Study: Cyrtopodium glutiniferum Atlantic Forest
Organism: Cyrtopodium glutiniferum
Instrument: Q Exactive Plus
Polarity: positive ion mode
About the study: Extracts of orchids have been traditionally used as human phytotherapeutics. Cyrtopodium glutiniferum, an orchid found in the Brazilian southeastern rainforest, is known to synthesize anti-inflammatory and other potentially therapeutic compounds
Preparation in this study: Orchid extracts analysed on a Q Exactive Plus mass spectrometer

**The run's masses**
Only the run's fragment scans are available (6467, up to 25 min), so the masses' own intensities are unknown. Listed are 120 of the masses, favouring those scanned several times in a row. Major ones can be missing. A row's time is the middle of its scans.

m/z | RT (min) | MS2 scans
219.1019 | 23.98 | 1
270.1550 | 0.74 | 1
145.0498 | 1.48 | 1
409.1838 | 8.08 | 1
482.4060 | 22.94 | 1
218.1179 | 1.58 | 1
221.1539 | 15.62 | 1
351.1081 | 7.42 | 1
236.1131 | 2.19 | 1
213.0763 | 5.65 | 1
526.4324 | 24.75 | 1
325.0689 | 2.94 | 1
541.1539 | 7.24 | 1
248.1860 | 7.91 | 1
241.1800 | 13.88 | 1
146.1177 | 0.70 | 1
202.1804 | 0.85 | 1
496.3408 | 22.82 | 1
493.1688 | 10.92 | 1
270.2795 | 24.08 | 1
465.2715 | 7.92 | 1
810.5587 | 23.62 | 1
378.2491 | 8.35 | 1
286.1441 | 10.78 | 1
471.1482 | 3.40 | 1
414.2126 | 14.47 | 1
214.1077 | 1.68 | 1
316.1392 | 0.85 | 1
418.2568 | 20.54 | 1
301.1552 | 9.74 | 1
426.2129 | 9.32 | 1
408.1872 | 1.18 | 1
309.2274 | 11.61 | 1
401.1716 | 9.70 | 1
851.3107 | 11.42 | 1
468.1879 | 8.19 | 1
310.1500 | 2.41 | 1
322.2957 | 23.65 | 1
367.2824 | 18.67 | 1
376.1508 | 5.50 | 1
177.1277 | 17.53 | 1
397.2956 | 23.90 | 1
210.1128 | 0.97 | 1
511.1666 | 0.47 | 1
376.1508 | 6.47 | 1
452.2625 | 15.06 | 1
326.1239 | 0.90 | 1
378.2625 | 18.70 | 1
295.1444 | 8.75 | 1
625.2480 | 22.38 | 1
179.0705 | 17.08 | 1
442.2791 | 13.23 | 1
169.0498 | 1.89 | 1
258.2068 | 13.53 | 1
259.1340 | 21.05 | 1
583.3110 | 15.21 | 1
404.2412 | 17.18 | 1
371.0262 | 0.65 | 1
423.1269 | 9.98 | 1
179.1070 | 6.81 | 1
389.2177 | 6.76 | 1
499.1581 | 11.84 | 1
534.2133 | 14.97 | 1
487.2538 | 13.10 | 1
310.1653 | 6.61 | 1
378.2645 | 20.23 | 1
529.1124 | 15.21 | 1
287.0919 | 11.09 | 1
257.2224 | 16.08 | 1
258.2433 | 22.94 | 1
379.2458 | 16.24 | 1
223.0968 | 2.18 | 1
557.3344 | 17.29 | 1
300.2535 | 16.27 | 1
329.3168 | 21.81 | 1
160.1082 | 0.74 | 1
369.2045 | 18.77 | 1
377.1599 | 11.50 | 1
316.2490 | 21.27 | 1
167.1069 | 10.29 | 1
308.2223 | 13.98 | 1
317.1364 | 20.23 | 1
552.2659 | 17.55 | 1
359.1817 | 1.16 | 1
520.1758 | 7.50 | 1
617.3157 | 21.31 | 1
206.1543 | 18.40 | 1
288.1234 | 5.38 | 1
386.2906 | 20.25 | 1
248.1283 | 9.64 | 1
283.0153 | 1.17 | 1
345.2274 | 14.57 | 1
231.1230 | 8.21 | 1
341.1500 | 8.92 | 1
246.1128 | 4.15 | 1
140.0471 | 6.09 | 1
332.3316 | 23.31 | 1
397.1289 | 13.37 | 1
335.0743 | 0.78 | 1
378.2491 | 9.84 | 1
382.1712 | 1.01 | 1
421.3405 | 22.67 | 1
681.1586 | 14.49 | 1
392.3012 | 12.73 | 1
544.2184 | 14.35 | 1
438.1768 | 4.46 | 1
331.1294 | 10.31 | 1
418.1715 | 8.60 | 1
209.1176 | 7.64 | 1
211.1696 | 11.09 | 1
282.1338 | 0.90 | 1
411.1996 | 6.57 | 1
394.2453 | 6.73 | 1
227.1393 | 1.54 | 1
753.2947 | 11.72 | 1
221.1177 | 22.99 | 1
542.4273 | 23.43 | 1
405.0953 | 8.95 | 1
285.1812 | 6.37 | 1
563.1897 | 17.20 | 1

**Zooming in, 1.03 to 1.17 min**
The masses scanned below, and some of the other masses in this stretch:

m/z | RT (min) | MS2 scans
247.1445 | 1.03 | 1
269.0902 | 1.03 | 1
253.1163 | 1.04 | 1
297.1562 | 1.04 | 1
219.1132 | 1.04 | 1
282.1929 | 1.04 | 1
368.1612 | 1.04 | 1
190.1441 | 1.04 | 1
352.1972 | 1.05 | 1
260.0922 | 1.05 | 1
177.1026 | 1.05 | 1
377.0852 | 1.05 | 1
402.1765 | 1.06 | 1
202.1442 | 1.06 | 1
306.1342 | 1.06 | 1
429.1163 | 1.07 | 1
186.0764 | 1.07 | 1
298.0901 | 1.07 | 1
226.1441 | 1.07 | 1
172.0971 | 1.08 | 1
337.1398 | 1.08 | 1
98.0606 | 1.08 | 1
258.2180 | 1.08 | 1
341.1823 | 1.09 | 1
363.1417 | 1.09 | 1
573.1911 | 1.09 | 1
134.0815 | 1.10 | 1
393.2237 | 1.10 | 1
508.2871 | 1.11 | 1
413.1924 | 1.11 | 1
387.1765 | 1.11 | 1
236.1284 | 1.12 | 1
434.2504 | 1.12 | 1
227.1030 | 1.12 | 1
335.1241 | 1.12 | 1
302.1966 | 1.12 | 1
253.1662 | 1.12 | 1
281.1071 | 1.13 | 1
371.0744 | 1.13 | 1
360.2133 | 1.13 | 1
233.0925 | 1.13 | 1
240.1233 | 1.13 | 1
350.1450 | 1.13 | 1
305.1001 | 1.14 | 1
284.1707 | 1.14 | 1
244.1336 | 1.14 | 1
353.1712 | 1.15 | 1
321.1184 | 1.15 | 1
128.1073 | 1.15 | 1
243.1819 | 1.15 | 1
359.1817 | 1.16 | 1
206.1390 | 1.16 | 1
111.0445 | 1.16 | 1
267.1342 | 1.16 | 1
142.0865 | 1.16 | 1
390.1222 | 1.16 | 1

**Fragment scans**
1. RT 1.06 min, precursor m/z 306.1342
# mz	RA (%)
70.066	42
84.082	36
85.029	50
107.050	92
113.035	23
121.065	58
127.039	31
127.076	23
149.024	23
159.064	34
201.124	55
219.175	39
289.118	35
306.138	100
Low-mass fragments fit 127.076 C7H11O2+, 127.039 C6H7O3+, 121.065 C8H9O+, 113.035 C4H5N2O2+, 107.050 C7H7O+, 85.029 C4H5O2+, 84.082 C5H10N+.

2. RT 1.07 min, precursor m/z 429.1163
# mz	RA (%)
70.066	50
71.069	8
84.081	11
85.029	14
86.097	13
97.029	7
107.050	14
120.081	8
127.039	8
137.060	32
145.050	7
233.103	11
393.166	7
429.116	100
Low-mass fragments fit 145.050 C6H9O4+, 127.039 C6H7O3+, 120.081 C8H10N+, 107.050 C7H7O+, 97.029 C5H5O2+, 86.097 C5H12N+, 85.029 C4H5O2+, 84.081 C5H10N+, 70.066 C4H8N+.

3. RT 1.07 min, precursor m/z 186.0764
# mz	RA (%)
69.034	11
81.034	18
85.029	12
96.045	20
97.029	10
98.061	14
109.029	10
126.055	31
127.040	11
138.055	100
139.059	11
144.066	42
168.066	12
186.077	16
The ion is C8H12NO4+. Confidence 1.00. Class: Organooxygen compounds.
Peak assignments: 69.034 = C4H5O+ (C4H7NO3 lost); 81.034 = C5H5O+ (C3H7NO3 lost); 85.029 = C4H5O2+ (C4H7NO2 lost); 96.045 = C5H6NO+ (C3H6O3 lost); 97.029 = C5H5O2+ (C3H7NO2 lost); 98.061 = C5H8NO+ (C3H4O3 lost); 109.029 = C6H5O2+ (C2H7NO2 lost); 126.055 = C6H8NO2+ (C2H4O2 lost); 127.040 = C6H7O3+ (C2H5NO lost); 138.055 = C7H8NO2+ (CH4O2 lost); 144.066 = C6H10NO3+ (C2H2O lost); 168.066 = C8H10NO3+ (H2O lost); 186.077 = C8H12NO4+ precursor

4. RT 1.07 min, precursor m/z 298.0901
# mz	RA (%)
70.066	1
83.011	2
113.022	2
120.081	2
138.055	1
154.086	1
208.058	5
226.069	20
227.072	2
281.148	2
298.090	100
Ion C11H17NNaO7+, likely [M+Na]+ of C11H17NO7; structure open. Confidence 0.96.
Possible structures for C11H17NO7 [M+Na]+ (probability): 48% CC(O)=NC1C2OCC(O2)C(O)C1OC(C)C(=O)O; 5% CC(=O)NC1C2COC(O2)C(O)C1OC(C)C(=O)O; 47% none of these
Peak assignments: 70.066 = C4H8N+; 83.011 = C2H4NaO2+; 113.022 = C3H6NaO3+ (C8H11NO4 lost); 120.081 = C8H10N+ (C3H7NaO7 lost); 138.055 = C7H8NO2+ (C4H9NaO5 lost); 154.086 = C8H12NO2+ (C3H5NaO5 lost); 208.058 = C8H11NNaO4+ (C3H6O3 lost); 226.069 = C8H13NNaO5+ (C3H4O2 lost); 298.090 = C11H17NNaO7+ precursor

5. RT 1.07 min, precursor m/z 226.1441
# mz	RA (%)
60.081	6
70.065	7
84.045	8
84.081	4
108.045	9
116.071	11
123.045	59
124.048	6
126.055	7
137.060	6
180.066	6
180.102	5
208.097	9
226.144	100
Ion C12H20NO3+, likely [M]+ of C12H20NO3; structure open. Confidence 0.81.
Peak assignments: 60.081 = C3H10N+ (C9H10O3 lost); 70.065 = C4H8N+ (C8H12O3 lost); 84.045 = C4H6NO+ (C8H14O2 lost); 84.081 = C5H10N+ (C7H10O3 lost); 108.045 = C6H6NO+ (C6H14O2 lost); 116.071 = C5H10NO2+ (C7H10O lost); 123.045 = C7H7O2+ (C5H13NO lost); 126.055 = C6H8NO2+ (C6H12O lost); 137.060 = C8H9O2+ (C4H11NO lost); 180.102 = C10H14NO2+ (C2H6O lost); 226.144 = C12H20NO3+ precursor

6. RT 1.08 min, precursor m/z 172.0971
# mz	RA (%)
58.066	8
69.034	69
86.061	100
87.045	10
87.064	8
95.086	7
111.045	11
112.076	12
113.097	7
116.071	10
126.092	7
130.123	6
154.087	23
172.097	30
The ion is C8H14NO3+. Confidence 1.00.
Peak assignments: 69.034 = C4H5O+ (C4H9NO2 lost); 87.045 = C4H7O2+ (C4H7NO lost); 95.086 = C7H11+ (CH3NO3 lost); 111.045 = C6H7O2+ (C2H7NO lost); 113.097 = C7H13O+ (CHNO2 lost); 154.087 = C8H12NO2+ (H2O lost); 172.097 = C8H14NO3+ precursor

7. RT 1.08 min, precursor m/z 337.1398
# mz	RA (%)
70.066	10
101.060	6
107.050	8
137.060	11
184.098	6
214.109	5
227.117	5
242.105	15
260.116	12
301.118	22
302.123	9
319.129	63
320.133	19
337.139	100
Tentative composition C16H21N2O6+. This ion alone may not settle the call.

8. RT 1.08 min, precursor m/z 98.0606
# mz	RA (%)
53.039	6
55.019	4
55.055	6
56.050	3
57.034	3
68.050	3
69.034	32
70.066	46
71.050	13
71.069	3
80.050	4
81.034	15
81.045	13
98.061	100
The ion is C5H8NO+. Confidence 0.99.
Peak assignments: 53.039 = C4H5+ (CH3NO lost); 55.019 = C3H3O+ (C2H5N lost); 55.055 = C4H7+ (HNCO lost); 56.050 = C3H6N+ (C2H2O lost); 57.034 = C3H5O+ (C2H3N lost); 68.050 = C4H6N+ (CH2O lost); 69.034 = C4H5O+ (CH3N lost); 70.066 = C4H8N+ (CO lost); 71.050 = C4H7O+ (HCN lost); 80.050 = C5H6N+ (H2O lost); 81.034 = C5H5O+ (NH3 lost); 98.061 = C5H8NO+ precursor

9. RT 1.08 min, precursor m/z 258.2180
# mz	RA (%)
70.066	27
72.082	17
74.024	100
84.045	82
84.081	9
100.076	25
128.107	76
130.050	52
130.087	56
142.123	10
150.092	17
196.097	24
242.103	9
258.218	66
Tentative composition C13H28N3O2+. The call may need more than this one scan. Confidence 0.62.
Peak assignments: 70.066 = C4H8N+ (C9H20N2O2 lost); 72.082 = C4H10N+ (C9H18N2O2 lost); 74.024 = C2H4NO2+ (C11H24N2 lost); 84.045 = C4H6NO+ (C9H22N2O lost); 84.081 = C5H10N+ (C8H18N2O2 lost); 100.076 = C5H10NO+ (C8H18N2O lost); 128.107 = C7H14NO+ (C6H14N2O lost); 130.087 = C6H12NO2+ (C7H16N2 lost); 142.123 = C8H16NO+ (C5H12N2O lost); 258.218 = C13H28N3O2+ precursor

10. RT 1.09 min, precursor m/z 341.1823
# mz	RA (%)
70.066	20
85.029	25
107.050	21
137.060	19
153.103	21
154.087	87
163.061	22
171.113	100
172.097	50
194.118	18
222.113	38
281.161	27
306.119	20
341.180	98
Losses from the precursor: C2H4O2 to 281.161. Low-mass fragments fit 172.097 C8H14NO3+, 171.113 C8H15N2O2+, 163.061 C6H11O5+, 154.087 C8H12NO2+, 153.103 C8H13N2O+, 107.050 C7H7O+, 85.029 C4H5O2+, 70.066 C4H8N+. Candidate ion formulas, none certain: C15H25N4O5+, score 0.35.

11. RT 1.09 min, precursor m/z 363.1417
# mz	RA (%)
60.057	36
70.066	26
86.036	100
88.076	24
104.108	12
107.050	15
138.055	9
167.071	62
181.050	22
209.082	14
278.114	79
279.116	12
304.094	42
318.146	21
Low-mass fragments fit 138.055 C7H8NO2+, 107.050 C7H7O+, 104.108 C5H14NO+, 88.076 C4H10NO+.

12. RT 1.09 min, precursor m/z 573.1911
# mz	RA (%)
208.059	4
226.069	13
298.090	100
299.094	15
Elutes with scan 4, and together they fit one molecule, C11H17NO7, as [M+Na]+ there and [2M+Na]+ here. So this ion is probably C22H34N2NaO14+.
Peak assignments: 208.059 = C8H11NNaO4+; 226.069 = C8H13NNaO5+; 298.090 = C11H17NNaO7+

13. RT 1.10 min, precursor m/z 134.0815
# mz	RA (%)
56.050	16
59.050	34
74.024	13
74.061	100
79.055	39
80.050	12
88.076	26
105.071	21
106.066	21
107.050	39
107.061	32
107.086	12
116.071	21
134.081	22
Ion C5H12NO3+, likely [M+H]+ of C5H11NO3; structure open. Confidence 0.85.
Peak assignments: 56.050 = C3H6N+ (C2H6O3 lost); 59.050 = C3H7O+ (C2H5NO2 lost); 74.024 = C2H4NO2+ (C3H8O lost); 74.061 = C3H8NO+ (C2H4O2 lost); 80.050 = C5H6N+ (3 H2O lost); 88.076 = C4H10NO+ (CH2O2 lost); 116.071 = C5H10NO2+ (H2O lost); 134.081 = C5H12NO3+ precursor

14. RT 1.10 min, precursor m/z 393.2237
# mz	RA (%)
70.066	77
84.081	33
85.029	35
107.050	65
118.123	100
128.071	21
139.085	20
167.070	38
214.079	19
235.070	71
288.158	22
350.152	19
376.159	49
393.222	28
Low-mass fragments fit 128.071 C6H10NO2+, 118.123 C6H16NO+, 107.050 C7H7O+, 85.029 C4H5O2+, 84.081 C5H10N+.

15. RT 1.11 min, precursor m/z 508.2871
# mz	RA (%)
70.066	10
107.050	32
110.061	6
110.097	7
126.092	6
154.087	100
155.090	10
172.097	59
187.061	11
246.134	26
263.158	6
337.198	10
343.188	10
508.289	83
Low-mass fragments fit 172.097 C8H14NO3+, 154.087 C8H12NO2+, 126.092 C7H12NO+, 110.097 C7H12N+, 110.061 C6H8NO+, 107.050 C7H7O+, 70.066 C4H8N+. Candidate ion formulas, none certain: C22H42N3O10+, score 0.40.

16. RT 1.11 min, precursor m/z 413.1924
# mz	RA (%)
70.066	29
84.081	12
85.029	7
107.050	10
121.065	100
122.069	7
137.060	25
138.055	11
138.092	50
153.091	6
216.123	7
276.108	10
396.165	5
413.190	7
Low-mass fragments fit 138.092 C8H12NO+, 138.055 C7H8NO2+, 121.065 C8H9O+, 107.050 C7H7O+, 85.029 C4H5O2+, 84.081 C5H10N+, 70.066 C4H8N+.

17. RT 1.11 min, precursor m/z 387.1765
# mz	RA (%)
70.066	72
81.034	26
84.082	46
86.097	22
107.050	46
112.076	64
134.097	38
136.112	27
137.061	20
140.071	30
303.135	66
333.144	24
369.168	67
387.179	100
Tentative composition C17H27N2O8+. Confidence 0.61.
Peak assignments: 70.066 = C4H8N+; 81.034 = C5H5O+; 84.082 = C5H10N+; 86.097 = C5H12N+; 107.050 = C7H7O+; 112.076 = C6H10NO+; 134.097 = C9H12N+; 136.112 = C9H14N+; 137.061 = C8H9O2+; 140.071 = C7H10NO2+; 303.135 = C16H19N2O4+; 333.144 = C14H23NO8+•; 369.168 = C17H25N2O7+ (H2O lost); 387.179 = C17H27N2O8+ precursor

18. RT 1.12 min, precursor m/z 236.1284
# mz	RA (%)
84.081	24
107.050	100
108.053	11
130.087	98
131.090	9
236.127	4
Ion C13H18NO3+, likely [M+H]+ of C13H17NO3; structure open. Confidence 0.88.
Peak assignments: 84.081 = C5H10N+ (C8H8O3 lost); 107.050 = C7H7O+ (C6H11NO2 lost); 130.087 = C6H12NO2+ (C7H6O lost); 236.127 = C13H18NO3+ precursor

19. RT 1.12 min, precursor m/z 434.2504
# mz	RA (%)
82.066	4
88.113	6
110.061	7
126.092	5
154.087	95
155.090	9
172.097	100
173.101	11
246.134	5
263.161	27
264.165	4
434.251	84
Low-mass fragments fit 154.087 C8H12NO2+, 110.061 C6H8NO+, 88.113 C5H14N+.

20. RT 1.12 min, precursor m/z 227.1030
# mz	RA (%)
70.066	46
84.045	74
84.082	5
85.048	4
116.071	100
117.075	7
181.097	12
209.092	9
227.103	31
[M+H]+ of PyroGlu-Pro (C10H14N2O4); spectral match. O=C1CCC(C(=O)N2CCCC2C(=O)O)N1. Belongs to Organic acids and derivatives / Carboxylic acids and derivatives.
Peak assignments: 70.066 = C4H8N+ pyrrolinium (proline/pyrrolidine immonium); 84.045 = C4H6NO+ (piece *C1CCC(=O)N1); 84.082 = C5H10N+ (C5H5NO4 lost); 116.071 = C5H10NO2+ (C5H5NO2 lost); 181.097 = C9H13N2O2+ (CH2O2 lost); 209.092 = C10H13N2O3+ (H2O lost); 227.103 = C10H15N2O4+ precursor

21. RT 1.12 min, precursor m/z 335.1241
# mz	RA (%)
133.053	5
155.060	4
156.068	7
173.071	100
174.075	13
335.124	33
Tentatively OCC1OC(ON=Cc2ccnc3ccccc23)C(O)C(O)C1O or a related isomer (C16H18N2O6, [M+H]+). Confidence 0.50.
Possible structures for C16H18N2O6 [M+H]+ (probability): 28% OCC1OC(ON=Cc2ccnc3ccccc23)C(O)C(O)C1O; 5% OCC1OC(ON=Cc2ccc3ccccc3n2)C(O)C(O)C1O; 67% none of these
Peak assignments: 155.060 = C10H7N2+ (C6H12O6 lost); 173.071 = C10H9N2O+ (C6H10O5 lost); 335.124 = C16H19N2O6+ precursor

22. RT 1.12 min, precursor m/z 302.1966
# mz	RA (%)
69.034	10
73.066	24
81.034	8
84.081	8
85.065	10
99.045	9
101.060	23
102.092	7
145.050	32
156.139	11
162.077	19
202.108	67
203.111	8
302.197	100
Ion C15H28NO5+, likely [M+H]+ of C15H27NO5; structure open. Confidence 0.89.
Possible structures for C15H27NO5 [M+H]+ (probability): 31% CC1(C)CC(O)CC(C)(C)N1CCOC(=O)CCC(=O)O; 24% CC1(C)CC(O)CC(C)(C)N1CCOC(=O)CCOC=O; 45% none of these
Peak assignments: 69.034 = C4H5O+; 73.066 = C4H9O+; 81.034 = C5H5O+; 84.081 = C5H10N+; 85.065 = C5H9O+; 99.045 = C5H7O2+; 101.060 = C5H9O2+; 102.092 = C5H12NO+; 145.050 = C6H9O4+ (C9H19NO lost); 156.139 = C9H18NO+ (C6H10O4 lost); 162.077 = C6H12NO4+ (C9H16O lost); 202.108 = C9H16NO4+ (C6H12O lost); 302.197 = C15H28NO5+ precursor

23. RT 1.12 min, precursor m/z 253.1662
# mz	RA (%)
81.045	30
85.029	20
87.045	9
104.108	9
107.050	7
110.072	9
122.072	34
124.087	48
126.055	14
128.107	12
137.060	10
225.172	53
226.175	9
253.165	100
Losses from the precursor: CO to 225.172. Candidate ion formulas, none certain: C12H21N4O2+, score 0.88. Top candidate: [M+H]+ of C12H20N4O2. Assuming C12H21N4O2+: assigned product ions: 225.172 C11H21N4O+, 137.060 C8H9O2+, 128.107 C7H14NO+, 126.055 C6H8NO2+, 124.087 C6H10N3+, 122.072 C6H8N3+, 110.072 C5H8N3+, 107.050 C7H7O+, 104.108 C5H14NO+, 87.045 C4H7O2+, 85.029 C4H5O2+, 81.045 C4H5N2+.

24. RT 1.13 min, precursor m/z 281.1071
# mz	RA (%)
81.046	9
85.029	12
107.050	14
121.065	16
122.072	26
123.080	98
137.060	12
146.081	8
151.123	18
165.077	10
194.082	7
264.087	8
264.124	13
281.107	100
[M+H]+ of C12H16N4O2S; best candidate, uncertain: Cc1ncc(Cn2c(C)c(CCO)sc2=O)c(N)n1. This scan alone may not settle the call. Confidence 0.60.
Possible structures for C12H16N4O2S [M+H]+ (probability): 60% Cc1ncc(Cn2c(C)c(CCO)sc2=O)c(N)n1; 40% none of these
Peak assignments: 81.046 = C4H5N2+; 85.029 = C4H5O2+ (C8H12N4S lost); 107.050 = C7H7O+ (C5H10N4OS lost); 121.065 = C8H9O+ (C4H8N4OS lost); 122.072 = C6H8N3+ (C6H9NO2S lost); 123.080 = C6H9N3+•; 137.060 = C8H9O2+ (C4H8N4S lost); 151.123 = C9H15N2+ (C3H2N2O2S lost); 165.077 = C7H9N4O+ (C5H8OS lost); 281.107 = C12H17N4O2S+ precursor

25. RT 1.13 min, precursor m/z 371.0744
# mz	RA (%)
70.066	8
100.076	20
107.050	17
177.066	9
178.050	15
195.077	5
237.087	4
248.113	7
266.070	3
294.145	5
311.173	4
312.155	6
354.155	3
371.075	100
Low-mass fragments fit 107.050 C7H7O+, 100.076 C5H10NO+, 70.066 C4H8N+.

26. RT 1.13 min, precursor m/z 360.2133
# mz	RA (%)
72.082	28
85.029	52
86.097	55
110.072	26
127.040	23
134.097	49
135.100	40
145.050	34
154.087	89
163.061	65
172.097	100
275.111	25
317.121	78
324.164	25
Low-mass fragments fit 172.097 C8H14NO3+, 154.087 C8H12NO2+, 134.097 C9H12N+, 127.040 C6H7O3+, 110.072 C5H8N3+, 86.097 C5H12N+, 85.029 C4H5O2+, 72.082 C4H10N+.

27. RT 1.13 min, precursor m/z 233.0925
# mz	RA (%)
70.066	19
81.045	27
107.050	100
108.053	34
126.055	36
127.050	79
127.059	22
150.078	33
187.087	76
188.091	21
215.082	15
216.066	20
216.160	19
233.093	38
Ion C12H13N2O3+, likely [M+H]+ of C12H12N2O3; structure open. Confidence 0.85.
Peak assignments: 70.066 = C4H8N+ (C8H5NO3 lost); 81.045 = C4H5N2+ (C8H8O3 lost); 107.050 = C7H7O+ (C5H6N2O2 lost); 126.055 = C6H8NO2+ (C6H5NO lost); 127.050 = C5H7N2O2+ (C7H6O lost); 187.087 = C11H11N2O+ (CH2O2 lost); 215.082 = C12H11N2O2+ (H2O lost); 216.066 = C12H10NO3+ (NH3 lost); 233.093 = C12H13N2O3+ precursor

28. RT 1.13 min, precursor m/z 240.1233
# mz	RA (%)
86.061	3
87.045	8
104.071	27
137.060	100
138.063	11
Tentatively 4-[(4-hydroxy-3-methoxyphenyl)methylamino]butanoic acid, COc1cc(CNCCCC(=O)O)ccc1O or a related isomer (C12H17NO4, [M+H]+). Confidence 0.61.
Peak assignments: 87.045 = C4H7O2+ (C8H11NO2 lost); 104.071 = C4H10NO2+ (C8H8O2 lost); 137.060 = C8H9O2+ (C4H9NO2 lost)

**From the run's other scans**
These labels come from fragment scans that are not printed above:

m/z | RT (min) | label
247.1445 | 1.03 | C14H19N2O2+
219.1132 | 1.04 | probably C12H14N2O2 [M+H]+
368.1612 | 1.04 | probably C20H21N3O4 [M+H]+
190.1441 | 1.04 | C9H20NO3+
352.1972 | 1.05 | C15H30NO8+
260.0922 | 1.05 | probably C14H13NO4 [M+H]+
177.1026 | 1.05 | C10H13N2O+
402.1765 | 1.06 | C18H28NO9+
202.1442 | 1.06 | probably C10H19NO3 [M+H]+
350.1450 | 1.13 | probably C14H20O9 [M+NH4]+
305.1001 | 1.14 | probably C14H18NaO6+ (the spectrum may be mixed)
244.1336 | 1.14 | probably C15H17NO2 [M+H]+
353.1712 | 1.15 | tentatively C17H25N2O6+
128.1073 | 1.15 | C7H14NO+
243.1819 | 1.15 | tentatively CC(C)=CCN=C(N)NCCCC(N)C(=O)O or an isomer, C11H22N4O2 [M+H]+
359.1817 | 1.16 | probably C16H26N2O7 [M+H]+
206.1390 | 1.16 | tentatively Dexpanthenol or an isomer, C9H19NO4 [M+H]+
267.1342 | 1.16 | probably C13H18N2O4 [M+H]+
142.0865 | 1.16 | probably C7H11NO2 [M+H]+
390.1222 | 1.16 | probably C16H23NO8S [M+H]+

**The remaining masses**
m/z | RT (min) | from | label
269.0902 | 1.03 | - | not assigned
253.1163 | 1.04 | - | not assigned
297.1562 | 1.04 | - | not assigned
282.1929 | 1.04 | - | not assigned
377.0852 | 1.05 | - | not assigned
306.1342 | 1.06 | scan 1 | not assigned
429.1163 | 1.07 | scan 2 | not assigned
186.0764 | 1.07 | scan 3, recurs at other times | C8H12NO4+ (perhaps background, or a peak's tail)
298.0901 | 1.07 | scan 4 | probably C11H17NO7 [M+Na]+
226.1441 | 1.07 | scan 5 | probably C12H20NO3 [M]+
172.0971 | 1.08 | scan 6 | C8H14NO3+
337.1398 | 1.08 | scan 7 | tentatively C16H21N2O6+
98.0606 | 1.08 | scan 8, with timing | probably [M+H-2H2O]+ of the molecule that gives 134.0815 (C5H11NO3)
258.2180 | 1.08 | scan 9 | tentatively C13H28N3O2+
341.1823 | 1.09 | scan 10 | not assigned
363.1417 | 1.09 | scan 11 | not assigned
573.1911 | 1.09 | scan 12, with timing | probably [2M+Na]+ of the molecule that gives 298.0901 (C11H17NO7)
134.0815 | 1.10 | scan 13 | probably C5H11NO3 [M+H]+
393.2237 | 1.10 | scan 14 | not assigned
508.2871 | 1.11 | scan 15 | not assigned
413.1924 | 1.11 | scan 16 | not assigned
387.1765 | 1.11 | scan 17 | tentatively C17H27N2O8+
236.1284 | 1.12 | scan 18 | probably C13H17NO3 [M+H]+
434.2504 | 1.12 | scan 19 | not assigned
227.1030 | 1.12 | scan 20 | putatively PyroGlu-Pro, C10H14N2O4 [M+H]+
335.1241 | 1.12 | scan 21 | tentatively OCC1OC(ON=Cc2ccnc3ccccc23)C(O)C(O)C1O or an isomer, C16H18N2O6 [M+H]+
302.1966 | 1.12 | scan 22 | probably C15H27NO5 [M+H]+
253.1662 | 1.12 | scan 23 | not assigned
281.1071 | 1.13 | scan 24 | tentatively Cc1ncc(Cn2c(C)c(CCO)sc2=O)c(N)n1, C12H16N4O2S [M+H]+
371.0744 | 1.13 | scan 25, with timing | probably [M+K]+ of the molecule that gives 350.1450 (C14H20O9)
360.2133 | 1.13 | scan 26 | not assigned
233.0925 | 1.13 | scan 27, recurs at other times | probably C12H12N2O3 [M+H]+ (perhaps background, or a peak's tail)
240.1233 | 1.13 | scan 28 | tentatively 4-[(4-hydroxy-3-methoxyphenyl)methylamino]butanoic acid or an isomer, C12H17NO4 [M+H]+
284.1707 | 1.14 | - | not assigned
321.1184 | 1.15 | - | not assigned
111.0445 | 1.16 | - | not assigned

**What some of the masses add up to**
- At 1.07 min, 2 masses probably come from one molecule, C11H17NO7: 298.0901 [M+Na]+ and 573.1911 [2M+Na]+.
- At 1.10 min, 2 masses probably come from one molecule, C5H11NO3: 134.0815 [M+H]+ and 98.0606 [M+H-2H2O]+.
- At 1.13 min, 2 masses probably come from one molecule, C14H20O9: 350.1450 [M+NH4]+ and 371.0744 [M+K]+.